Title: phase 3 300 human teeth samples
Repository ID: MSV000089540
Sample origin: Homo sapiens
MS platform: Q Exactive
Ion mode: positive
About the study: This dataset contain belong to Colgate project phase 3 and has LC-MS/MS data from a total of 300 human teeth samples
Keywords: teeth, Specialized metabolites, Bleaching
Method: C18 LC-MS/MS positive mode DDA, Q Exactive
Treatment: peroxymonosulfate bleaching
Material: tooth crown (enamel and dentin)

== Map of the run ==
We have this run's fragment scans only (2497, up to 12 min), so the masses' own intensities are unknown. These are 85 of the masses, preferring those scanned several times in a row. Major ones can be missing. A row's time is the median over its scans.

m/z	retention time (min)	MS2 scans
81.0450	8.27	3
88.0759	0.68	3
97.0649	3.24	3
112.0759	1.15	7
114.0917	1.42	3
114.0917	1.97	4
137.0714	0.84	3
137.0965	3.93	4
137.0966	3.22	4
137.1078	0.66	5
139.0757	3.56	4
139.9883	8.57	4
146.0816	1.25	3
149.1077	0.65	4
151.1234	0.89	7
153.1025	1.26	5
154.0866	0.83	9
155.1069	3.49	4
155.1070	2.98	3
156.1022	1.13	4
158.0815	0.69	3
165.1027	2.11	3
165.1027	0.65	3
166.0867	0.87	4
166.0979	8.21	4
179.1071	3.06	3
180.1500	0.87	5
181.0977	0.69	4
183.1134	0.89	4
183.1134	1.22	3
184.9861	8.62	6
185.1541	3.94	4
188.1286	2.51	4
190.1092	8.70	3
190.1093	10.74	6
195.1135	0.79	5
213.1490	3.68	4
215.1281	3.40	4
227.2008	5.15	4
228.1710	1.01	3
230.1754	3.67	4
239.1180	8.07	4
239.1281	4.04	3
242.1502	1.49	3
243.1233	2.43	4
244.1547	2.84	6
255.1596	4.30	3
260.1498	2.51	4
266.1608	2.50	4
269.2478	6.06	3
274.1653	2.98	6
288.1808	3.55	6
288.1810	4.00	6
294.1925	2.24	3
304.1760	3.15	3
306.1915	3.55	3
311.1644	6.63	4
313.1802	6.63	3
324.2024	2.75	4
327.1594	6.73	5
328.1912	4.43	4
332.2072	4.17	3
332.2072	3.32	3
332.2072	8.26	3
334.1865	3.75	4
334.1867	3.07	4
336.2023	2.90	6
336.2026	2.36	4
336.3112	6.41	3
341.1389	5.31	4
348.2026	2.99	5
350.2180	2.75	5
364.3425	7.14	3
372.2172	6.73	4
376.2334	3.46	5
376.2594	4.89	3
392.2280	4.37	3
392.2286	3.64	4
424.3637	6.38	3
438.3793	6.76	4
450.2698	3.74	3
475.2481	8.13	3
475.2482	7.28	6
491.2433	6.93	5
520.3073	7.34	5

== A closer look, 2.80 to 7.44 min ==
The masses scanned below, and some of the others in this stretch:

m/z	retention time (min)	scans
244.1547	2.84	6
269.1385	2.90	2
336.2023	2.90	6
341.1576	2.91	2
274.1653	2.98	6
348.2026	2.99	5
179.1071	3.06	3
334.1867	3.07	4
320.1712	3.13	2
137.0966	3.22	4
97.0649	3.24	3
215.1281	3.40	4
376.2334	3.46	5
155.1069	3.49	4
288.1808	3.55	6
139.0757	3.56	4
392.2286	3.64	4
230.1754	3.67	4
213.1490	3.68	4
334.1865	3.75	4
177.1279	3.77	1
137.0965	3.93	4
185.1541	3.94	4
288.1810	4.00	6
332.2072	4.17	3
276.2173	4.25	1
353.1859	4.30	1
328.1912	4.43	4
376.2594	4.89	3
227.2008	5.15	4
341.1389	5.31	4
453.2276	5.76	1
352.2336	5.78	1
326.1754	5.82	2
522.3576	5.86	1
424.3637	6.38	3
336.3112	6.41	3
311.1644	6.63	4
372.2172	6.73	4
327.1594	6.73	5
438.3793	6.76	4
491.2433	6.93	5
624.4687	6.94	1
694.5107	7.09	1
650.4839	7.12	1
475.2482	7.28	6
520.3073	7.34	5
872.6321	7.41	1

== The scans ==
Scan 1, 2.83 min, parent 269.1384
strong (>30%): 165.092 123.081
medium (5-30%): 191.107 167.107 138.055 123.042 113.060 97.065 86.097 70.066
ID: By mass alone: 113.060 C6H9O2+, 97.065 C6H9O+, 86.097 C5H12N+, 70.066 C4H8N+. Possible markers: 86.097 (leucine or isoleucine immonium), 70.066 (proline immonium). Formula: undetermined. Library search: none.

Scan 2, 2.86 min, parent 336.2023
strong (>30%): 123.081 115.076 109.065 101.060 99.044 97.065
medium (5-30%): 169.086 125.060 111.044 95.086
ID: Ion C15H30NO7+, likely [M+NH4]+ of C15H26O7; structure open.
Fragment ions:
  169.086 = C9H13O3+
  125.060 = C7H9O2+
  115.076 = C6H11O2+
  111.044 = C6H7O2+
  109.065 = C7H9O+
  101.060 = C5H9O2+
  99.044 = C5H7O2+
  97.065 = C6H9O+
  95.086 = C7H11+

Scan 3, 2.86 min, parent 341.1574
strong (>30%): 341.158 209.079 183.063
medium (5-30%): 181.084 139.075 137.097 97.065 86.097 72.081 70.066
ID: Elutes with scan 2, and the two masses fit one molecule, C15H26O7, as [M+NH4]+ there and [M+Na]+ here. From this scan alone: By mass alone: 137.097 C9H13O+, 97.065 C6H9O+, 86.097 C5H12N+, 72.081 C4H10N+, 70.066 C4H8N+. Possible markers: 86.097 (leucine or isoleucine immonium), 70.066 (proline immonium). Formula: undetermined. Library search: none.

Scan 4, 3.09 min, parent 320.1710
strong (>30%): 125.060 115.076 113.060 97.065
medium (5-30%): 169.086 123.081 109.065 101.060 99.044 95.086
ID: Ion C14H26NO7+, likely [M+NH4]+ of C14H22O7; structure open.
Fragment ions:
  169.086 = C9H13O3+
  125.060 = C7H9O2+
  115.076 = C6H11O2+
  113.060 = C6H9O2+
  109.065 = C7H9O+
  101.060 = C5H9O2+
  99.044 = C5H7O2+
  97.065 = C6H9O+
  95.086 = C7H11+

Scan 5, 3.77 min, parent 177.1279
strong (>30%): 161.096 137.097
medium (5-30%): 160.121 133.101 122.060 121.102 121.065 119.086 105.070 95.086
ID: Composition C12H17O+; not identified further.
Fragment ions:
  161.096 = C11H13O+
  137.097 = C9H13O+
  133.101 = C10H13+
  121.102 = C9H13+
  121.065 = C8H9O+
  119.086 = C9H11+
  105.070 = C8H9+
  95.086 = C7H11+

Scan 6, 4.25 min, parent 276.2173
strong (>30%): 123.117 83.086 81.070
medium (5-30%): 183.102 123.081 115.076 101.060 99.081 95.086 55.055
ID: Ion C14H30NO4+, likely [M+NH4]+ of C14H26O4; structure open.
Fragment ions:
  123.117 = C9H15+
  115.076 = C6H11O2+
  101.060 = C5H9O2+
  99.081 = C6H11O+
  95.086 = C7H11+
  83.086 = C6H11+
  81.070 = C6H9+
  55.055 = C4H7+

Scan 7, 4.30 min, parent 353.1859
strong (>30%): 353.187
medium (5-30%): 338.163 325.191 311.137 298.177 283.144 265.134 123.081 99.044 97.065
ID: Composition C21H25N2O3+; not identified further.
Fragment ions:
  353.187 = precursor
  338.163 = C20H22N2O3+•
  325.191 = C20H25N2O2+
  283.144 = C17H19N2O2+
  265.134 = C17H17N2O+
  99.044 = C5H7O2+
  97.065 = C6H9O+

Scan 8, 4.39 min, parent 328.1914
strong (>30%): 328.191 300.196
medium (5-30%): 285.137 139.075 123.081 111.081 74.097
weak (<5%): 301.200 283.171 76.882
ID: Composition C20H26NO3+; not identified further. This scan alone may not settle the call.
Fragment ions:
  328.191 = precursor
  300.196 = C19H26NO2+
  285.137 = C17H19NO3+•
  283.171 = C19H23O2+
  139.075 = C8H11O2+
  111.081 = C7H11O+
  74.097 = C4H12N+

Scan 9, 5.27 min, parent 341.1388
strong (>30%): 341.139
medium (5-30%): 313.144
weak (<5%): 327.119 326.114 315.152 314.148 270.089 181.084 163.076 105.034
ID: Composition C20H21O5+; not identified further.
Fragment ions:
  341.139 = precursor
  313.144 = C19H21O4+
  163.076 = C10H11O2+
  105.034 = C7H5O+

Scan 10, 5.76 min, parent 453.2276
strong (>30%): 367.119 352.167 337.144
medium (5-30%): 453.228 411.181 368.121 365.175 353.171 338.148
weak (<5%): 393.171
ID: Composition C27H33O6+; not identified further.
Fragment ions:
  453.228 = precursor
  411.181 = C24H27O6+
  367.119 = C21H19O6+
  365.175 = C23H25O4+
  352.167 = C22H24O4+•
  337.144 = C21H21O4+

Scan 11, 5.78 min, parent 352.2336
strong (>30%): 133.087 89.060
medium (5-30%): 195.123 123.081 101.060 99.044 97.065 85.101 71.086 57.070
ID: Ion C16H34NO7+, likely [M+NH4]+ of C16H30O7; structure open. Likely class: Organooxygen compounds.
Fragment ions:
  195.123 = C8H19O5+
  133.087 = C6H13O3+
  101.060 = C5H9O2+
  99.044 = C5H7O2+
  97.065 = C6H9O+
  89.060 = C4H9O2+
  85.101 = C6H13+
  71.086 = C5H11+
  57.070 = C4H9+

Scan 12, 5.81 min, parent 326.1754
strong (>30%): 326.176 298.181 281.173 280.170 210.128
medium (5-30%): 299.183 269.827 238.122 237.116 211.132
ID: Ion C20H24NO3+, likely [M+H]+ of C20H23NO3; structure open.
Fragment ions:
  326.176 = precursor
  298.181 = C19H24NO2+
  280.170 = C19H22NO+
  210.128 = C15H16N+

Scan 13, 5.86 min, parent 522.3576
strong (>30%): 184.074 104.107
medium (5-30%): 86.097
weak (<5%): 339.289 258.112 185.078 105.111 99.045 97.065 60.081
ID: [M+H]+ of LPC 18:1, C26H52NO7P (rule-based lipid annotation). Double-bond position and branching are not determined.
Fragment ions:
  184.074 = C5H15NO4P+
  104.107 = C5H14NO+
  86.097 = C5H12N+

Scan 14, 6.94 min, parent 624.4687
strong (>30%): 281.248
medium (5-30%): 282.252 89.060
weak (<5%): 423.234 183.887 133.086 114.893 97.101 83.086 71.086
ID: Ion C32H66NO10+, likely [M+NH4]+ of C32H62O10; structure open. Likely class: Fatty Acyls.
Ranked candidates for C32H62O10 [M+NH4]+:
  CCCCCCC=CCCCCCCCC(=O)OCCOCCOCCOCCOCCOCCOCCOCCO (in silico) 0.18
  something else 0.82
Fragment ions:
  281.248 = C18H33O2+
  133.086 = C6H13O3+
  89.060 = C4H9O2+

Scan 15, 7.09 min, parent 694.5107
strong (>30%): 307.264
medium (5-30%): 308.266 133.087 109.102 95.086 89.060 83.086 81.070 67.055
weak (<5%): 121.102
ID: Ion C36H72NO11+, likely [M+NH4]+ of C36H68O11; structure open. Likely class: Fatty Acyls.
Ranked candidates for C36H68O11 [M+NH4]+:
  CCCCCC=CCC=CCCCCCCCC(=O)OCCOCCOCCOCCOCCOCCOCCOCCOCCO (in silico) 0.22
  something else 0.78
Fragment ions:
  307.264 = C20H35O2+
  133.087 = C6H13O3+
  109.102 = C8H13+
  95.086 = C7H11+
  89.060 = C4H9O2+
  83.086 = C6H11+
  81.070 = C6H9+
  67.055 = C5H7+

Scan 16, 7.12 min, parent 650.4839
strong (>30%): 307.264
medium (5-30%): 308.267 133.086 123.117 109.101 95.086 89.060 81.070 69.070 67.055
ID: Ion C34H68NO10+, likely [M+NH4]+ of C34H64O10; structure open. Likely class: Fatty Acyls.
Ranked candidates for C34H64O10 [M+NH4]+:
  CCCCCC=CCC=CCCCCCCCC(=O)OCCOCCOCCOCCOCCOCCOCCOCCO (in silico) 0.19
  something else 0.81
Fragment ions:
  307.264 = C20H35O2+
  123.117 = C9H15+
  109.101 = C8H13+
  95.086 = C7H11+
  81.070 = C6H9+
  69.070 = C5H9+
  67.055 = C5H7+

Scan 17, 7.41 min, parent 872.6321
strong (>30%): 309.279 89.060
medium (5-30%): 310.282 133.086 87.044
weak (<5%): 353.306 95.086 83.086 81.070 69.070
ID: Ion C44H90NO15+, likely [M+NH4]+ of C44H86O15; structure open.
Ranked candidates for C44H86O15 [M+NH4]+:
  CCCCCCCCC=CCCCCCCCC(=O)OCCOCCOCCOCCOCCOCCOCCOCCOCCOCCOCCOCCOCCO (in silico) 0.20
  something else 0.80
Fragment ions:
  309.279 = C20H37O2+
  133.086 = C6H13O3+
  89.060 = C4H9O2+
  87.044 = C4H7O2+

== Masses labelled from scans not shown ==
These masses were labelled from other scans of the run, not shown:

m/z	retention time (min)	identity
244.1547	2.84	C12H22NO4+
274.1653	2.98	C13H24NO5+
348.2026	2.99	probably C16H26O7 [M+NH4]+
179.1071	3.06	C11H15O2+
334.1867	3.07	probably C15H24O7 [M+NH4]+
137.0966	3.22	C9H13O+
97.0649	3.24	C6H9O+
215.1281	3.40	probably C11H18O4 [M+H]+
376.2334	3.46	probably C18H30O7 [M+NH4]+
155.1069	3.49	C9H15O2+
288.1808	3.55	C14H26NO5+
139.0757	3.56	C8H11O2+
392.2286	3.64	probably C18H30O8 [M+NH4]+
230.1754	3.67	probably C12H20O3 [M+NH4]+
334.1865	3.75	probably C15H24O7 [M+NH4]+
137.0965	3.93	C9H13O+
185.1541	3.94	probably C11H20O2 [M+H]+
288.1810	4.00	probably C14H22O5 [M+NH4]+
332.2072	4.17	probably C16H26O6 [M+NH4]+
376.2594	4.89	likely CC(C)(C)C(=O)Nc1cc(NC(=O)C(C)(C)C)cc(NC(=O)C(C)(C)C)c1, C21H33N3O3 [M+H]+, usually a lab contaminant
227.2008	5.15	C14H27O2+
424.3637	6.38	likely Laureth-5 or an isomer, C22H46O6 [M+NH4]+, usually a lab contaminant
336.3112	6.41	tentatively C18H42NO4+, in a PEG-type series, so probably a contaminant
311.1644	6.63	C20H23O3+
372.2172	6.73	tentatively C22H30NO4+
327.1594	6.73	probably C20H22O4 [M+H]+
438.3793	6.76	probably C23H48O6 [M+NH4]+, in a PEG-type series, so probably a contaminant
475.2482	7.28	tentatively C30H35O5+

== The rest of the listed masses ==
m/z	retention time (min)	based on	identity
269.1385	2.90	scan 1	unknown
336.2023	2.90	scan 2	probably C15H26O7 [M+NH4]+
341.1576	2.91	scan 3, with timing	probably [M+Na]+ of the molecule that gives 336.2023 (C15H26O7)
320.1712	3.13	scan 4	probably C14H22O7 [M+NH4]+
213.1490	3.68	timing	probably [M+H]+ of the molecule that gives 230.1754 (C12H20O3)
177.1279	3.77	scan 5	C12H17O+
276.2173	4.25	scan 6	probably C14H26O4 [M+NH4]+
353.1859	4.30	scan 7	C21H25N2O3+
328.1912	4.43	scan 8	probably C20H26NO3+
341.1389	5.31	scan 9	C20H21O5+
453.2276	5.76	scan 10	C27H33O6+
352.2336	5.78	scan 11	probably C16H30O7 [M+NH4]+
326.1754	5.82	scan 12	probably C20H23NO3 [M+H]+
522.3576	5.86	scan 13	LPC 18:1, C26H52NO7P [M+H]+
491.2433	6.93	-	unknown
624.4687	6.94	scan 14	probably C32H62O10 [M+NH4]+
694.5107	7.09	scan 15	probably C36H68O11 [M+NH4]+
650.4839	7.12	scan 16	probably C34H64O10 [M+NH4]+
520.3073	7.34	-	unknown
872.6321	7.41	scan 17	probably C44H86O15 [M+NH4]+

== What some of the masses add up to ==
- At 2.90 min, 2 masses probably come from one molecule, C15H26O7: 336.2023 [M+NH4]+ and 341.1576 [M+Na]+.
- At 3.67 min, 2 masses probably come from one molecule, C12H20O3: 230.1754 [M+NH4]+ and 213.1490 [M+H]+.